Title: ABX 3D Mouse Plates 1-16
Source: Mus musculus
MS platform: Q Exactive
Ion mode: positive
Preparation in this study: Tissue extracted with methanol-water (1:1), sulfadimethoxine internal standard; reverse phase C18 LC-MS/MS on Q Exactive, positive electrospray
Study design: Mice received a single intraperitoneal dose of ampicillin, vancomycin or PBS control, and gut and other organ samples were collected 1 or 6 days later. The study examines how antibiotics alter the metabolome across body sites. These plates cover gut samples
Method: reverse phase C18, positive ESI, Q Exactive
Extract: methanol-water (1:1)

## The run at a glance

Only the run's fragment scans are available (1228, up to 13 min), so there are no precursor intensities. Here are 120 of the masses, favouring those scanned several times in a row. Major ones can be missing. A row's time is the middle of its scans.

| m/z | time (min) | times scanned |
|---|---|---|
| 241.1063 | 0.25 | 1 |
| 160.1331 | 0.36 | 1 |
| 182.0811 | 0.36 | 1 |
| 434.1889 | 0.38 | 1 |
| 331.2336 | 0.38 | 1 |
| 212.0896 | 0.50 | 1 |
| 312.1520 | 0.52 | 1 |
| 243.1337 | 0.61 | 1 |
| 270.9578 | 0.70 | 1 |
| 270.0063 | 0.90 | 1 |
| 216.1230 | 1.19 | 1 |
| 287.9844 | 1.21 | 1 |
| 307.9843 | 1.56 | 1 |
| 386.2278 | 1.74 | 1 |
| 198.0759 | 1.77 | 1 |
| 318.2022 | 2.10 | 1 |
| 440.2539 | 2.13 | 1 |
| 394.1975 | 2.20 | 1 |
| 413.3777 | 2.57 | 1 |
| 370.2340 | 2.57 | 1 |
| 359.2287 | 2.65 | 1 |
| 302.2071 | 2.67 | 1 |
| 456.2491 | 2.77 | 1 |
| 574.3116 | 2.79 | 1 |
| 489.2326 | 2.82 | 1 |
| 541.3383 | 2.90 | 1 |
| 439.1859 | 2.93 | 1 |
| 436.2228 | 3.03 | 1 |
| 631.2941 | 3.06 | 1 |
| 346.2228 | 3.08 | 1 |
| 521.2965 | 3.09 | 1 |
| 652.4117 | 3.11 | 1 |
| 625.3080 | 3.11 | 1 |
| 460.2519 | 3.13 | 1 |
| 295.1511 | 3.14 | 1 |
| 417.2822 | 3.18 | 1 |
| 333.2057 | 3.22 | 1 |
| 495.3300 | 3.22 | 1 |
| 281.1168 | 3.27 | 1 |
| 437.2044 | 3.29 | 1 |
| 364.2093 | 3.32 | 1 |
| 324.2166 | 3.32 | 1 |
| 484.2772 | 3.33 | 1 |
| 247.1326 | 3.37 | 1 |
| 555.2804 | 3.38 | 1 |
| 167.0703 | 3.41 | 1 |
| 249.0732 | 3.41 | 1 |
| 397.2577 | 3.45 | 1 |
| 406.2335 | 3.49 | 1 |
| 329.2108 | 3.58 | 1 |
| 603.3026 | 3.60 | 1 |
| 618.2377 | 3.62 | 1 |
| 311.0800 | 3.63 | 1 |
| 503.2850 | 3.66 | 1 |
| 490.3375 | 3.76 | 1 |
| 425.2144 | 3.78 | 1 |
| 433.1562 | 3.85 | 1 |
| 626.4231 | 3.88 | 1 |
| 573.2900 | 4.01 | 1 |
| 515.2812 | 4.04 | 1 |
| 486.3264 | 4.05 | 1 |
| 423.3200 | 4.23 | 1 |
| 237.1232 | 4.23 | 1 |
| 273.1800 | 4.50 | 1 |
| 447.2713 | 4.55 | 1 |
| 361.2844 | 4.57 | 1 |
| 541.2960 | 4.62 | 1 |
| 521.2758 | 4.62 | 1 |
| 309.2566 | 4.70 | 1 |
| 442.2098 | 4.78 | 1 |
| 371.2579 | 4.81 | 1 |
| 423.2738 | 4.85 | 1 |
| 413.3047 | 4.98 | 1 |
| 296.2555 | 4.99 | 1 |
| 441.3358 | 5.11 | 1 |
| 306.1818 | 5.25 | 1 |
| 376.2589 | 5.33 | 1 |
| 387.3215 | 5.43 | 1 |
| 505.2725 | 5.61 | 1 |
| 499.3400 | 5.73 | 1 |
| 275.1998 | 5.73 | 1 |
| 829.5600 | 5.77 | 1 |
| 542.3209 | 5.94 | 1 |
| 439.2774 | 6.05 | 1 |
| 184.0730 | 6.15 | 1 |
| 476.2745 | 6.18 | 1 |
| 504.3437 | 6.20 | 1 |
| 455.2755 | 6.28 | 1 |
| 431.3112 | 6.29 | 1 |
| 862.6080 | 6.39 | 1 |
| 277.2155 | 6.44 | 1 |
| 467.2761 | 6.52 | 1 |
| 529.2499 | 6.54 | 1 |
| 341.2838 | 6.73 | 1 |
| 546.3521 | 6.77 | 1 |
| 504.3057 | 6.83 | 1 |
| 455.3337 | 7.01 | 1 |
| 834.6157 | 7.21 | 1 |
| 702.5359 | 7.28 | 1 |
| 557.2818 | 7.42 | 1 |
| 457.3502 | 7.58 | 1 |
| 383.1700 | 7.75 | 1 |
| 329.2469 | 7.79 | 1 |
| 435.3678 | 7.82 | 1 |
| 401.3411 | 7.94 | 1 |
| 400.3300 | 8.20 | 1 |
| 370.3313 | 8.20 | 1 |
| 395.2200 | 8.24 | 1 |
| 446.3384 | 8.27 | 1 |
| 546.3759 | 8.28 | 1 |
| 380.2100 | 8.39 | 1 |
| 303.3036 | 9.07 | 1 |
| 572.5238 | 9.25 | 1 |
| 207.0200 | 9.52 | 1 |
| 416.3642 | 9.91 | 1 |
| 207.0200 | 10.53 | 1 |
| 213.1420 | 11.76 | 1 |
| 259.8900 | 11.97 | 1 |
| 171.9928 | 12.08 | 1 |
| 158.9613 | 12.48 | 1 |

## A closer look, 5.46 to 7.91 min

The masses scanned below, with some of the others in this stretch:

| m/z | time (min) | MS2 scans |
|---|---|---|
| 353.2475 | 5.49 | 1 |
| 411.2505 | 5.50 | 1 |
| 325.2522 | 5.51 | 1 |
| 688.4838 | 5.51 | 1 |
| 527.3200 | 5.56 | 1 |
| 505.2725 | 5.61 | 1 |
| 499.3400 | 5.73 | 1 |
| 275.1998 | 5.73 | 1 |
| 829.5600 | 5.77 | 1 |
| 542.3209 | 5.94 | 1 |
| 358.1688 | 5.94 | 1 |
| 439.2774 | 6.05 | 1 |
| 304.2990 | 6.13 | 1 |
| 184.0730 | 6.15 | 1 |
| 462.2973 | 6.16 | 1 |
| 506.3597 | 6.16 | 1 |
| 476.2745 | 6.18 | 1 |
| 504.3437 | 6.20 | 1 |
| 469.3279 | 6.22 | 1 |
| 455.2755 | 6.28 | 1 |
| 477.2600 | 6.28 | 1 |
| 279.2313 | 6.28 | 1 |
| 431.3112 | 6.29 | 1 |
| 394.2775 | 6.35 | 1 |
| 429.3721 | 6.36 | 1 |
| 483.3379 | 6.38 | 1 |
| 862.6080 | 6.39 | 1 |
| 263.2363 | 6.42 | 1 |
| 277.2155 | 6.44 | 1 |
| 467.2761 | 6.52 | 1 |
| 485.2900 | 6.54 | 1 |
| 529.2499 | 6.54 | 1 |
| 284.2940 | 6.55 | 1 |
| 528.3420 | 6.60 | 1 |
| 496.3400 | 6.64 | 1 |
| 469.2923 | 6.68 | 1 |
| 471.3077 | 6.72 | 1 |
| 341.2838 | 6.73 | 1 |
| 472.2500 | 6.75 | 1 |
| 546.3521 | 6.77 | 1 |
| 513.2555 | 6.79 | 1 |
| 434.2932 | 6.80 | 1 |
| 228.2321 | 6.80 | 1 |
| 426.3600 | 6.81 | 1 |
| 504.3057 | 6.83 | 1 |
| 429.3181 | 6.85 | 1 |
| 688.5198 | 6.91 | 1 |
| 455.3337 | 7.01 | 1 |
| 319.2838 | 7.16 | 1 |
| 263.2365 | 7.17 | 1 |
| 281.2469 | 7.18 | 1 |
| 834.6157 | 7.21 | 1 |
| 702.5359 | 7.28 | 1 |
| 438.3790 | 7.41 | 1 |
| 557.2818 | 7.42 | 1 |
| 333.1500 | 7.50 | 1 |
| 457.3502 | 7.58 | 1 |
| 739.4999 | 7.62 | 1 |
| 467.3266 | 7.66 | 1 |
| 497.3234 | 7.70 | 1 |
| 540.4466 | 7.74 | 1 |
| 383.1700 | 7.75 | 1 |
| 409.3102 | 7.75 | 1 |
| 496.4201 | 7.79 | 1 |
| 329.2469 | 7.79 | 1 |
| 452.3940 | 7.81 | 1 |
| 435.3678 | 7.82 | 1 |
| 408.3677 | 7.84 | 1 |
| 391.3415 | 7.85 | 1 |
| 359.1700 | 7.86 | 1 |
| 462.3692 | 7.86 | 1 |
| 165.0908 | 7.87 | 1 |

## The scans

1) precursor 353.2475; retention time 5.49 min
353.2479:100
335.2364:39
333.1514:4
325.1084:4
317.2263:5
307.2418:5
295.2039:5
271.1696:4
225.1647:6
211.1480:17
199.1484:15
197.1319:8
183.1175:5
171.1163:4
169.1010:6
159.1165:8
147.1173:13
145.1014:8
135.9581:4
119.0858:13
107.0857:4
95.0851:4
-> Ion formula C24H33O2+; adduct and structure open. Likely class: Steroids and steroid derivatives.
Fragment ions:
353.2479 C24H33O2+ (precursor)
335.2364 C24H31O+
317.2263 C24H29+
307.2418 C23H31+
271.1696 C18H23O2+
225.1647 C17H21+
211.1480 C16H19+
199.1484 C15H19+
197.1319 C15H17+
183.1175 C14H15+
171.1163 C13H15+
169.1010 C13H13+
159.1165 C12H15+
147.1173 C11H15+
145.1014 C11H13+
119.0858 C9H11+
107.0857 C8H11+
95.0851 C7H11+

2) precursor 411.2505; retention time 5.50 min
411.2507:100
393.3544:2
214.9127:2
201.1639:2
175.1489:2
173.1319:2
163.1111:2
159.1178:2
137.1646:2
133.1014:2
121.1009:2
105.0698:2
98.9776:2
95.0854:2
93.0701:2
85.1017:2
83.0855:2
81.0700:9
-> Likely formula C24H36O4 ([M+Na]+, ion C24H36NaO4+). Likely class: Steroids and steroid derivatives. Another ion of the same compound would help confirm this.
Fragment ions:
411.2507 C24H36NaO4+ (precursor)
201.1639 C15H21+
175.1489 C13H19+
173.1319 C13H17+
163.1111 C11H15O+
159.1178 C12H15+
133.1014 C10H13+
121.1009 C9H13+
105.0698 C8H9+
95.0854 C7H11+
93.0701 C7H9+
85.1017 C6H13+
83.0855 C6H11+
81.0700 C6H9+

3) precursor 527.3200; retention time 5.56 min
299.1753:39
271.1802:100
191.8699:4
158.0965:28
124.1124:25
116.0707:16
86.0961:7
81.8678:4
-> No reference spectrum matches. Formula: undetermined. Small ions: 158.0965 C11H12N+, 124.1124 C8H14N+, 116.0707 C5H10NO2+, 86.0961 C5H12N+.

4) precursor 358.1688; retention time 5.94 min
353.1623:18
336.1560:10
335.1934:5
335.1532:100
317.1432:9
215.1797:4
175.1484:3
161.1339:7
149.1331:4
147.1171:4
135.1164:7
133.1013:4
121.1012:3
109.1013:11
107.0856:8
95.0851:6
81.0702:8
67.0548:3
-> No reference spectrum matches. Formula: undetermined. Small ions: 135.1164 C10H15+, 109.1013 C8H13+, 107.0856 C8H11+, 95.0851 C7H11+, 81.0702 C6H9+.

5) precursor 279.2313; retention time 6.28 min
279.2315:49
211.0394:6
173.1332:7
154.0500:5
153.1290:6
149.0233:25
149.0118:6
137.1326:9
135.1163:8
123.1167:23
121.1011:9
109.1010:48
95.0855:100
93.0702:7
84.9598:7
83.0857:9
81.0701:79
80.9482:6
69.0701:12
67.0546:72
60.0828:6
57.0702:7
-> Ion formula C18H31O2+; adduct and structure open. Likely class: Fatty Acyls.
Fragment ions:
279.2315 C18H31O2+ (precursor)
137.1326 C10H17+
135.1163 C10H15+
123.1167 C9H15+
121.1011 C9H13+
109.1010 C8H13+
95.0855 C7H11+
93.0702 C7H9+
83.0857 C6H11+
81.0701 C6H9+
69.0701 C5H9+
67.0546 C5H7+
57.0702 C4H9+

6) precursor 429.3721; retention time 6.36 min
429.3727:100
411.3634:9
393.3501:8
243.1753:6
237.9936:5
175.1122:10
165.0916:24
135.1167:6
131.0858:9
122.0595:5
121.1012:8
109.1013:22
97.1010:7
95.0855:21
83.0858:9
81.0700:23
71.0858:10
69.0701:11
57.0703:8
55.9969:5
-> Ion formula C29H49O2+; adduct and structure open. Likely class: Steroids and steroid derivatives.
Fragment ions:
429.3727 C29H49O2+ (precursor)
411.3634 C29H47O+
393.3501 C29H45+
243.1753 C17H23O+
175.1122 C12H15O+
165.0916 C10H13O2+
135.1167 C10H15+
131.0858 C10H11+
121.1012 C9H13+
109.1013 C8H13+
97.1010 C7H13+
95.0855 C7H11+
83.0858 C6H11+
81.0700 C6H9+
71.0858 C5H11+
69.0701 C5H9+
57.0703 C4H9+

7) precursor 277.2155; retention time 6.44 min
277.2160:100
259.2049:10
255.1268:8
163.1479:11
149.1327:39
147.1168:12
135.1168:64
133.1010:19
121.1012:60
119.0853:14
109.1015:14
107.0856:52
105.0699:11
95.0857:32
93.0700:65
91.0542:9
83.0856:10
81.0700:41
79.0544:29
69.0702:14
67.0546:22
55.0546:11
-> Ion formula C18H29O2+; adduct and structure open. Likely class: Fatty Acyls.
Fragment ions:
277.2160 C18H29O2+ (precursor)
259.2049 C18H27O+
163.1479 C12H19+
149.1327 C11H17+
147.1168 C11H15+
135.1168 C10H15+
133.1010 C10H13+
121.1012 C9H13+
119.0853 C9H11+
109.1015 C8H13+
107.0856 C8H11+
105.0699 C8H9+
95.0857 C7H11+
93.0700 C7H9+
91.0542 C7H7+
83.0856 C6H11+
81.0700 C6H9+
79.0544 C6H7+
69.0702 C5H9+
67.0546 C5H7+
55.0546 C4H7+

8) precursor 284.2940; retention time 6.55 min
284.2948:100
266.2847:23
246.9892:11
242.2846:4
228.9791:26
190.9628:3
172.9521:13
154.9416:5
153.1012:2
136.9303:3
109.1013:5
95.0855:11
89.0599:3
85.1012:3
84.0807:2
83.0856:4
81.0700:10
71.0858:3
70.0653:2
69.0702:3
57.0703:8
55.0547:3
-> Likely formula C18H37NO ([M+H]+, ion C18H38NO+).
Structure candidates for C18H37NO [M+H]+, most likely first:
1-deoxy-3-dehydrosphinganine, CCCCCCCCCCCCCCCC(=O)C(C)N 0.08
not listed 0.92
Fragment ions:
284.2948 C18H38NO+ (precursor)
266.2847 C18H36N+
242.2846 C16H36N+
109.1013 C8H13+
95.0855 C7H11+
85.1012 C6H13+
84.0807 C5H10N+
83.0856 C6H11+
81.0700 C6H9+
71.0858 C5H11+
70.0653 C4H8N+
69.0702 C5H9+
57.0703 C4H9+
55.0547 C4H7+

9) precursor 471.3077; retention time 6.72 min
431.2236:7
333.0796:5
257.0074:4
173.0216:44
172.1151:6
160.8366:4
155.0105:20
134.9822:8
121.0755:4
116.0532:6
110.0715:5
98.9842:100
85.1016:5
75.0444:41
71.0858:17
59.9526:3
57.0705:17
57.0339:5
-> Tentatively the lipid LPG O-16:0 (C22H47O8P, [M+H]+).
Fragment ions:
173.0216 C3H10O6P+
155.0105 C3H8O5P+
98.9842 H4O4P+
85.1016 C6H13+
75.0444 C3H7O2+
71.0858 C5H11+
57.0705 C4H9+
57.0339 C3H5O+

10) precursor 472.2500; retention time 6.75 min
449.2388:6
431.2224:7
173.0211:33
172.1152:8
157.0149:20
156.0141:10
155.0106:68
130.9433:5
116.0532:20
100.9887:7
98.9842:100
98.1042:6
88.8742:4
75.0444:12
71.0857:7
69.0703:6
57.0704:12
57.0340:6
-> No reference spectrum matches. Formula: undetermined. Small ions: 75.0444 C3H7O2+, 71.0857 C5H11+, 69.0703 C5H9+, 57.0704 C4H9+, 57.0340 C3H5O+.

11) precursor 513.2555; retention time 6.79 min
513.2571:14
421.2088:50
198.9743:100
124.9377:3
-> Ion formula probably C24H43NaO8P+. Another ion of the same compound would help confirm this. Much of the strong signal is not assigned to this ion.

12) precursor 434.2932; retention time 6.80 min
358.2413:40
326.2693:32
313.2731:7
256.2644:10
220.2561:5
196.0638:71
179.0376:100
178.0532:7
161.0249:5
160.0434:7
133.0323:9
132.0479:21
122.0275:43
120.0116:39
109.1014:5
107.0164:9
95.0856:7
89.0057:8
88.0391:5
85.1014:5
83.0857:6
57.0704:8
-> Tentatively CCCCCCCCCCCCCCCC(=O)NC(CSCC(O)CO)C(=O)O or a related isomer (C22H43NO5S, [M+H]+). Likely class: Carboxylic acids and derivatives.
Fragment ions:
358.2413 C19H36NO3S+
326.2693 C19H36NO3+
313.2731 C19H37O3+
256.2644 C16H34NO+
196.0638 C6H14NO4S+
179.0376 C6H11O4S+
178.0532 C6H12NO3S+
160.0434 C6H10NO2S+
133.0323 C5H9O2S+
132.0479 C5H10NOS+
122.0275 C3H8NO2S+
120.0116 C3H6NO2S+
109.1014 C8H13+
107.0164 C3H7O2S+
95.0856 C7H11+
89.0057 C3H5OS+
88.0391 C3H6NO2+
85.1014 C6H13+
83.0857 C6H11+
57.0704 C4H9+

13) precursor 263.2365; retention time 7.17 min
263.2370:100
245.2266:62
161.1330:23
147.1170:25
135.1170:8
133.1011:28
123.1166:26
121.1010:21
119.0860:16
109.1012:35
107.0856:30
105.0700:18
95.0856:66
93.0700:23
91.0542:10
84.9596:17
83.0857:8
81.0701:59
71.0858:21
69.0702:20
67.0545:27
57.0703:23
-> Ion formula C18H31O+; adduct and structure open. Likely class: Fatty Acyls.
Fragment ions:
263.2370 C18H31O+ (precursor)
245.2266 C18H29+
161.1330 C12H17+
147.1170 C11H15+
135.1170 C10H15+
133.1011 C10H13+
123.1166 C9H15+
121.1010 C9H13+
119.0860 C9H11+
109.1012 C8H13+
107.0856 C8H11+
105.0700 C8H9+
95.0856 C7H11+
93.0700 C7H9+
91.0542 C7H7+
83.0857 C6H11+
81.0701 C6H9+
71.0858 C5H11+
69.0702 C5H9+
67.0545 C5H7+
57.0703 C4H9+

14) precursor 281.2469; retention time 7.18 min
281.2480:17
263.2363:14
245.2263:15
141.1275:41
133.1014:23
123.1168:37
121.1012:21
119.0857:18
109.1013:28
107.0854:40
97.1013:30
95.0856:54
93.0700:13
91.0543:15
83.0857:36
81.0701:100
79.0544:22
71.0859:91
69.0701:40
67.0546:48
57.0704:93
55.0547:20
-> Ion formula C18H33O2+; adduct and structure open. Likely class: Fatty Acyls.
Fragment ions:
281.2480 C18H33O2+ (precursor)
263.2363 C18H31O+
245.2263 C18H29+
141.1275 C9H17O+
133.1014 C10H13+
123.1168 C9H15+
121.1012 C9H13+
119.0857 C9H11+
109.1013 C8H13+
107.0854 C8H11+
97.1013 C7H13+
95.0856 C7H11+
93.0700 C7H9+
91.0543 C7H7+
83.0857 C6H11+
81.0701 C6H9+
79.0544 C6H7+
71.0859 C5H11+
69.0701 C5H9+
67.0546 C5H7+
57.0704 C4H9+
55.0547 C4H7+

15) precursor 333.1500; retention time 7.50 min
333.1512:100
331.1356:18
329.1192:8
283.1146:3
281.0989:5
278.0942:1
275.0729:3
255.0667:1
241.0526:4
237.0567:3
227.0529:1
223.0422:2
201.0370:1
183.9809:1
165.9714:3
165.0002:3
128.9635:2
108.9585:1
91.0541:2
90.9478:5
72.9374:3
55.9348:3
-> Probably not a sample metabolite as such: iron adduct ion, FeC16H27N3O+.

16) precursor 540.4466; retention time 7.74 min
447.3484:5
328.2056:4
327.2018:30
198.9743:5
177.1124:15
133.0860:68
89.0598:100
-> Tentatively CCCCCCCCCCCCCCOCCOCCOCCOCCOCCOCCOCCO or a related isomer (C28H58O8, [M+NH4]+). Likely class: Organooxygen compounds.
Fragment ions:
327.2018 C14H31O8+

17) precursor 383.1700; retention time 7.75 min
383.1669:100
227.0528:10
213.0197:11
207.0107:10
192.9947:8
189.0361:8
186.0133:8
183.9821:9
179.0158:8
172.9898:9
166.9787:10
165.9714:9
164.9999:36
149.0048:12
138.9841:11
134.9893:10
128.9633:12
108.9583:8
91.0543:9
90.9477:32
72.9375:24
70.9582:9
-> Probably not a sample metabolite as such: iron adduct ion, FeC13H33N3O6+. This scan alone may not settle the call.

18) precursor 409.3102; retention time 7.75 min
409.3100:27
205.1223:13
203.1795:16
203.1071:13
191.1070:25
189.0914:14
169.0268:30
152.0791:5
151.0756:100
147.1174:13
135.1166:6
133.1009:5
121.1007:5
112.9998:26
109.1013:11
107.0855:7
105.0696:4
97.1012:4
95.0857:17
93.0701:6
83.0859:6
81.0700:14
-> Ion formula C28H41O2+; adduct and structure open. Likely class: Prenol lipids. This scan alone may not settle the call.
Structure candidates for C28H42O3 [M+H-H2O]+, most likely first:
13'-Hydroxy-gamma-tocotrienol, CC(=CCCC(C)=CCCC(C)=CCCC1(C)CCc2cc(O)c(C)c(C)c2O1)CO 0.10
not listed 0.90
Fragment ions:
409.3100 C28H41O2+ (precursor)
205.1223 C13H17O2+
203.1795 C15H23+
203.1071 C13H15O2+
191.1070 C12H15O2+
189.0914 C12H13O2+
151.0756 C9H11O2+
147.1174 C11H15+
135.1166 C10H15+
133.1009 C10H13+
121.1007 C9H13+
109.1013 C8H13+
107.0855 C8H11+
105.0696 C8H9+
97.1012 C7H13+
95.0857 C7H11+
93.0701 C7H9+
83.0859 C6H11+
81.0700 C6H9+

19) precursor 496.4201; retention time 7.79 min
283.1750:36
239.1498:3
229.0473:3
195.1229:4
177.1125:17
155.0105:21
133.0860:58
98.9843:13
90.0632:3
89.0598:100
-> Tentatively 3,6,9,12,15,18-Hexaoxadotriacontan-1-ol, CCCCCCCCCCCCCCOCCOCCOCCOCCOCCOCCO or a related isomer (C26H54O7, [M+NH4]+). Likely class: Organooxygen compounds.
Fragment ions:
283.1750 C12H27O7+
195.1229 C8H19O5+

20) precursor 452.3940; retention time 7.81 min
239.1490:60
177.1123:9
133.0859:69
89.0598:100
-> Likely CCCCCCCCCCCCCCOCCOCCOCCOCCOCCO or a close isomer (C24H50O6, [M+NH4]+). Likely class: Organooxygen compounds.
Fragment ions:
239.1490 C10H23O6+

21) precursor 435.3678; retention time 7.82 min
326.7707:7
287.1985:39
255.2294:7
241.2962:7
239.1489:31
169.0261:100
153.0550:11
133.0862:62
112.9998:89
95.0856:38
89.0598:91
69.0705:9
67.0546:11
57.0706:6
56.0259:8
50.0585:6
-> Ion formula C24H51O6+; adduct and structure open.

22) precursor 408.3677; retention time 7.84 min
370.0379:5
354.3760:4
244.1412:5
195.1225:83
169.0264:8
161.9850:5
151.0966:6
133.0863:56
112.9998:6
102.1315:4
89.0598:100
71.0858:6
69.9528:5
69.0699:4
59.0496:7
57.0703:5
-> Tentatively 2-[2-[2-(2-tetradecoxyethoxy)ethoxy]ethoxy]ethanol, CCCCCCCCCCCCCCOCCOCCOCCOCCO or a related isomer (C22H46O5, [M+NH4]+). Likely class: Organooxygen compounds.
Fragment ions:
195.1225 C8H19O5+
151.0966 C6H15O4+
71.0858 C5H11+
69.0699 C5H9+
59.0496 C3H7O+
57.0703 C4H9+

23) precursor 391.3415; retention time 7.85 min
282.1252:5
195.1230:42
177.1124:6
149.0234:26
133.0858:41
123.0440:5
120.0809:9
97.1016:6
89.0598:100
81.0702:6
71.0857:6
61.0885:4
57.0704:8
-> Elutes with scan 22, and the two masses fit one molecule, C22H46O5, as [M+NH4]+ there and [M+H]+ here. Tentatively 2-[2-[2-(2-tetradecoxyethoxy)ethoxy]ethoxy]ethanol, CCCCCCCCCCCCCCOCCOCCOCCOCCO or a related isomer (C22H46O5, [M+H]+). Likely class: Organooxygen compounds.
Fragment ions:
195.1230 C8H19O5+
97.1016 C7H13+
81.0702 C6H9+
71.0857 C5H11+
57.0704 C4H9+

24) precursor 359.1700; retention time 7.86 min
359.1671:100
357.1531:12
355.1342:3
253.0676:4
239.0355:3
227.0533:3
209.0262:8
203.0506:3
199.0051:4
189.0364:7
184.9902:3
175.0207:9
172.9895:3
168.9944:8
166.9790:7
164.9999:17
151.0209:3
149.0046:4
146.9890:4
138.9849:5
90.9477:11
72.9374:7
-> Probably not a sample metabolite as such: iron adduct ion, FeC17H35O2S+.

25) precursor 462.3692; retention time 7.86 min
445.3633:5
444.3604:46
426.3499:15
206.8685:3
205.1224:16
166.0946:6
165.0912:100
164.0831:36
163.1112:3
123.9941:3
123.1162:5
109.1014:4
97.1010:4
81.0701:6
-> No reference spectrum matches. Candidate ion formulas, none certain: C27H48N3O3+ 0.71; C25H53NO4P+ 0.27. Top candidate: [M+H]+ of C27H47N3O3. Under C27H48N3O3+: fragments: 444.3604 C27H46N3O2+, 426.3499 C27H44N3O+, 205.1224 C13H17O2+, 165.0912 C10H13O2+, 123.1162 C9H15+, 97.1010 C7H13+, 81.0701 C6H9+. Neutral losses: H2O to 444.3604, 2 H2O to 426.3499.

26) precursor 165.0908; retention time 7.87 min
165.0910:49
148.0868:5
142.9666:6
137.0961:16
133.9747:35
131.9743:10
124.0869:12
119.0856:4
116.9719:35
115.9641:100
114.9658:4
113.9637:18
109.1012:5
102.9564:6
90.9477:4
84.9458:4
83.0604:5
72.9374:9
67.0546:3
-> Ion formula probably C10H13O2+. May be an in-source fragment. Much of the strong signal is not assigned to this ion.

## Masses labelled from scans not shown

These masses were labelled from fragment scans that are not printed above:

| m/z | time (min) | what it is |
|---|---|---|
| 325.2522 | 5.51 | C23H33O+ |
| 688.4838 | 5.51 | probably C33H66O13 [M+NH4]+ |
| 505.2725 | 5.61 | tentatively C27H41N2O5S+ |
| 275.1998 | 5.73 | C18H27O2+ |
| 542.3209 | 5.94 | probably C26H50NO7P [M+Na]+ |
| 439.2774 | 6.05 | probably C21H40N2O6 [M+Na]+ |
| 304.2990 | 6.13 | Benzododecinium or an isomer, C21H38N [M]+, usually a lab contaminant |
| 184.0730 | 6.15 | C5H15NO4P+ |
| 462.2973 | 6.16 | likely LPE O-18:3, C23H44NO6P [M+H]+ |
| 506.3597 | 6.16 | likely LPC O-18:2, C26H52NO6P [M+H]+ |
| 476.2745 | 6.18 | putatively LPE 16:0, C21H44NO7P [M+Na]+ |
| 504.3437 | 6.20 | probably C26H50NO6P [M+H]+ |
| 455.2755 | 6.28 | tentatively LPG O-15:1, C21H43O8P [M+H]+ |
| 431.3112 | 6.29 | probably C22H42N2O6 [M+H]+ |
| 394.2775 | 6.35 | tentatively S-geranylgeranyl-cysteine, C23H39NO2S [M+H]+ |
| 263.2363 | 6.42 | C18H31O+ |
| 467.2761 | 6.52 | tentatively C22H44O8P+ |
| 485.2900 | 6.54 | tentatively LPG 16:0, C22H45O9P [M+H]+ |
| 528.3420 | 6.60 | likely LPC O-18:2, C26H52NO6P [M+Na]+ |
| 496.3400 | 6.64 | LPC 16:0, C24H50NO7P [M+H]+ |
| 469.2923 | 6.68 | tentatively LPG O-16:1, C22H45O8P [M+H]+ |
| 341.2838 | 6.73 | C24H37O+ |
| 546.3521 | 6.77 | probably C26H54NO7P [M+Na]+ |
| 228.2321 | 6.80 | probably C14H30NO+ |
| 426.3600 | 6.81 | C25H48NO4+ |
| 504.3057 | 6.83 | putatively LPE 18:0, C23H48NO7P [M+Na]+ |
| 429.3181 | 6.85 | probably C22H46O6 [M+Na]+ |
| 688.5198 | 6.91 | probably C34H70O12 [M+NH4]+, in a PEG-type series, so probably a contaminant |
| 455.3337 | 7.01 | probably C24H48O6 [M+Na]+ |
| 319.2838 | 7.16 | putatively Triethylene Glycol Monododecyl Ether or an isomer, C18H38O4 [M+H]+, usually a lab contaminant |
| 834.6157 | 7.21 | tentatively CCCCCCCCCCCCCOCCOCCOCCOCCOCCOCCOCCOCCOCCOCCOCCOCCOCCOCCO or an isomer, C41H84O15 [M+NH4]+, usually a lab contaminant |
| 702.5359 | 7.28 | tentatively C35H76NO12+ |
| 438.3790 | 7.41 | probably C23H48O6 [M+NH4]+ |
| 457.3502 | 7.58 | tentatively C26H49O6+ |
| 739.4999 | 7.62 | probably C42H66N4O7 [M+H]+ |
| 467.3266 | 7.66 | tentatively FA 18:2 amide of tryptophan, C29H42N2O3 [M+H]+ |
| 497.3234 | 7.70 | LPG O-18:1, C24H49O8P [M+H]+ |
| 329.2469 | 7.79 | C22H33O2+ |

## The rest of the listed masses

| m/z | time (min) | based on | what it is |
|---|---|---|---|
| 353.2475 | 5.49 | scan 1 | C24H33O2+ |
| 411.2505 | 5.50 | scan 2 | probably C24H36O4 [M+Na]+ |
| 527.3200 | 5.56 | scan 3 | unknown |
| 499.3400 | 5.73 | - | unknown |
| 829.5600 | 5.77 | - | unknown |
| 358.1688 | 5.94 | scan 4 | unknown |
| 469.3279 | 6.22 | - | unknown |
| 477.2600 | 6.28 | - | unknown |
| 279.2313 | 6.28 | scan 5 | C18H31O2+ |
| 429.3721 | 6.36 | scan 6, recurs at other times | C29H49O2+ (perhaps background, or a peak's tail) |
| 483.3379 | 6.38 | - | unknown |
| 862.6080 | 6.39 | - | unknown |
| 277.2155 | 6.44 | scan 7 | C18H29O2+ |
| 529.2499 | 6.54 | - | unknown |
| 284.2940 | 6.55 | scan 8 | probably C18H37NO [M+H]+ |
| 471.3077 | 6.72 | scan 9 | tentatively LPG O-16:0, C22H47O8P [M+H]+ |
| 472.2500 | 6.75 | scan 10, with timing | probably [M+K]+ of the molecule that gives 434.2932 (tentatively CCCCCCCCCCCCCCCC(=O)NC(CSCC(O)CO)C(=O)O or an isomer) |
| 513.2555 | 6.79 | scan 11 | tentatively C24H43NaO8P+ (the spectrum may be mixed) |
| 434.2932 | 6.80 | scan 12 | tentatively CCCCCCCCCCCCCCCC(=O)NC(CSCC(O)CO)C(=O)O or an isomer, C22H43NO5S [M+H]+ |
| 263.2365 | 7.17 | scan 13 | C18H31O+ |
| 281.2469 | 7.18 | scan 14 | C18H33O2+ |
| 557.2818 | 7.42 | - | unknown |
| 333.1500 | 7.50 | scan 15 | probably an iron adduct ion |
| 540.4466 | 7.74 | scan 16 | tentatively CCCCCCCCCCCCCCOCCOCCOCCOCCOCCOCCOCCO or an isomer, C28H58O8 [M+NH4]+, usually a lab contaminant |
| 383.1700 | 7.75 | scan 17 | probably an iron adduct ion |
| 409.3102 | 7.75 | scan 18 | probably C28H41O2+ |
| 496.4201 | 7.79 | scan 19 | tentatively 3,6,9,12,15,18-Hexaoxadotriacontan-1-ol or an isomer, C26H54O7 [M+NH4]+, usually a lab contaminant |
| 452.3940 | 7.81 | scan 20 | likely CCCCCCCCCCCCCCOCCOCCOCCOCCOCCO or an isomer, C24H50O6 [M+NH4]+, usually a lab contaminant |
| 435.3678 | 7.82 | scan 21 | probably C24H51O6+ |
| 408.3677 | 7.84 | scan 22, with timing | probably [M+NH4]+ of the molecule that gives 391.3415 (C22H46O5), usually a lab contaminant |
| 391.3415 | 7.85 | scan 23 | tentatively 2-[2-[2-(2-tetradecoxyethoxy)ethoxy]ethoxy]ethanol or an isomer, C22H46O5 [M+H]+, usually a lab contaminant |
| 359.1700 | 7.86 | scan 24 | probably an iron adduct ion |
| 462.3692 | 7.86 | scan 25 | unknown |
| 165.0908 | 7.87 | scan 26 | tentatively C10H13O2+ (the spectrum may be mixed) |

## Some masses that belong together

- At 6.80 min, 2 masses probably come from one molecule, tentatively CCCCCCCCCCCCCCCC(=O)NC(CSCC(O)CO)C(=O)O or an isomer (C22H43NO5S): 434.2932 [M+H]+ and 472.2500 [M+K]+.
- At 7.85 min, 2 masses probably come from one molecule, tentatively 2-[2-[2-(2-tetradecoxyethoxy)ethoxy]ethoxy]ethanol or an isomer (C22H46O5), usually a lab contaminant: 391.3415 [M+H]+ and 408.3677 [M+NH4]+.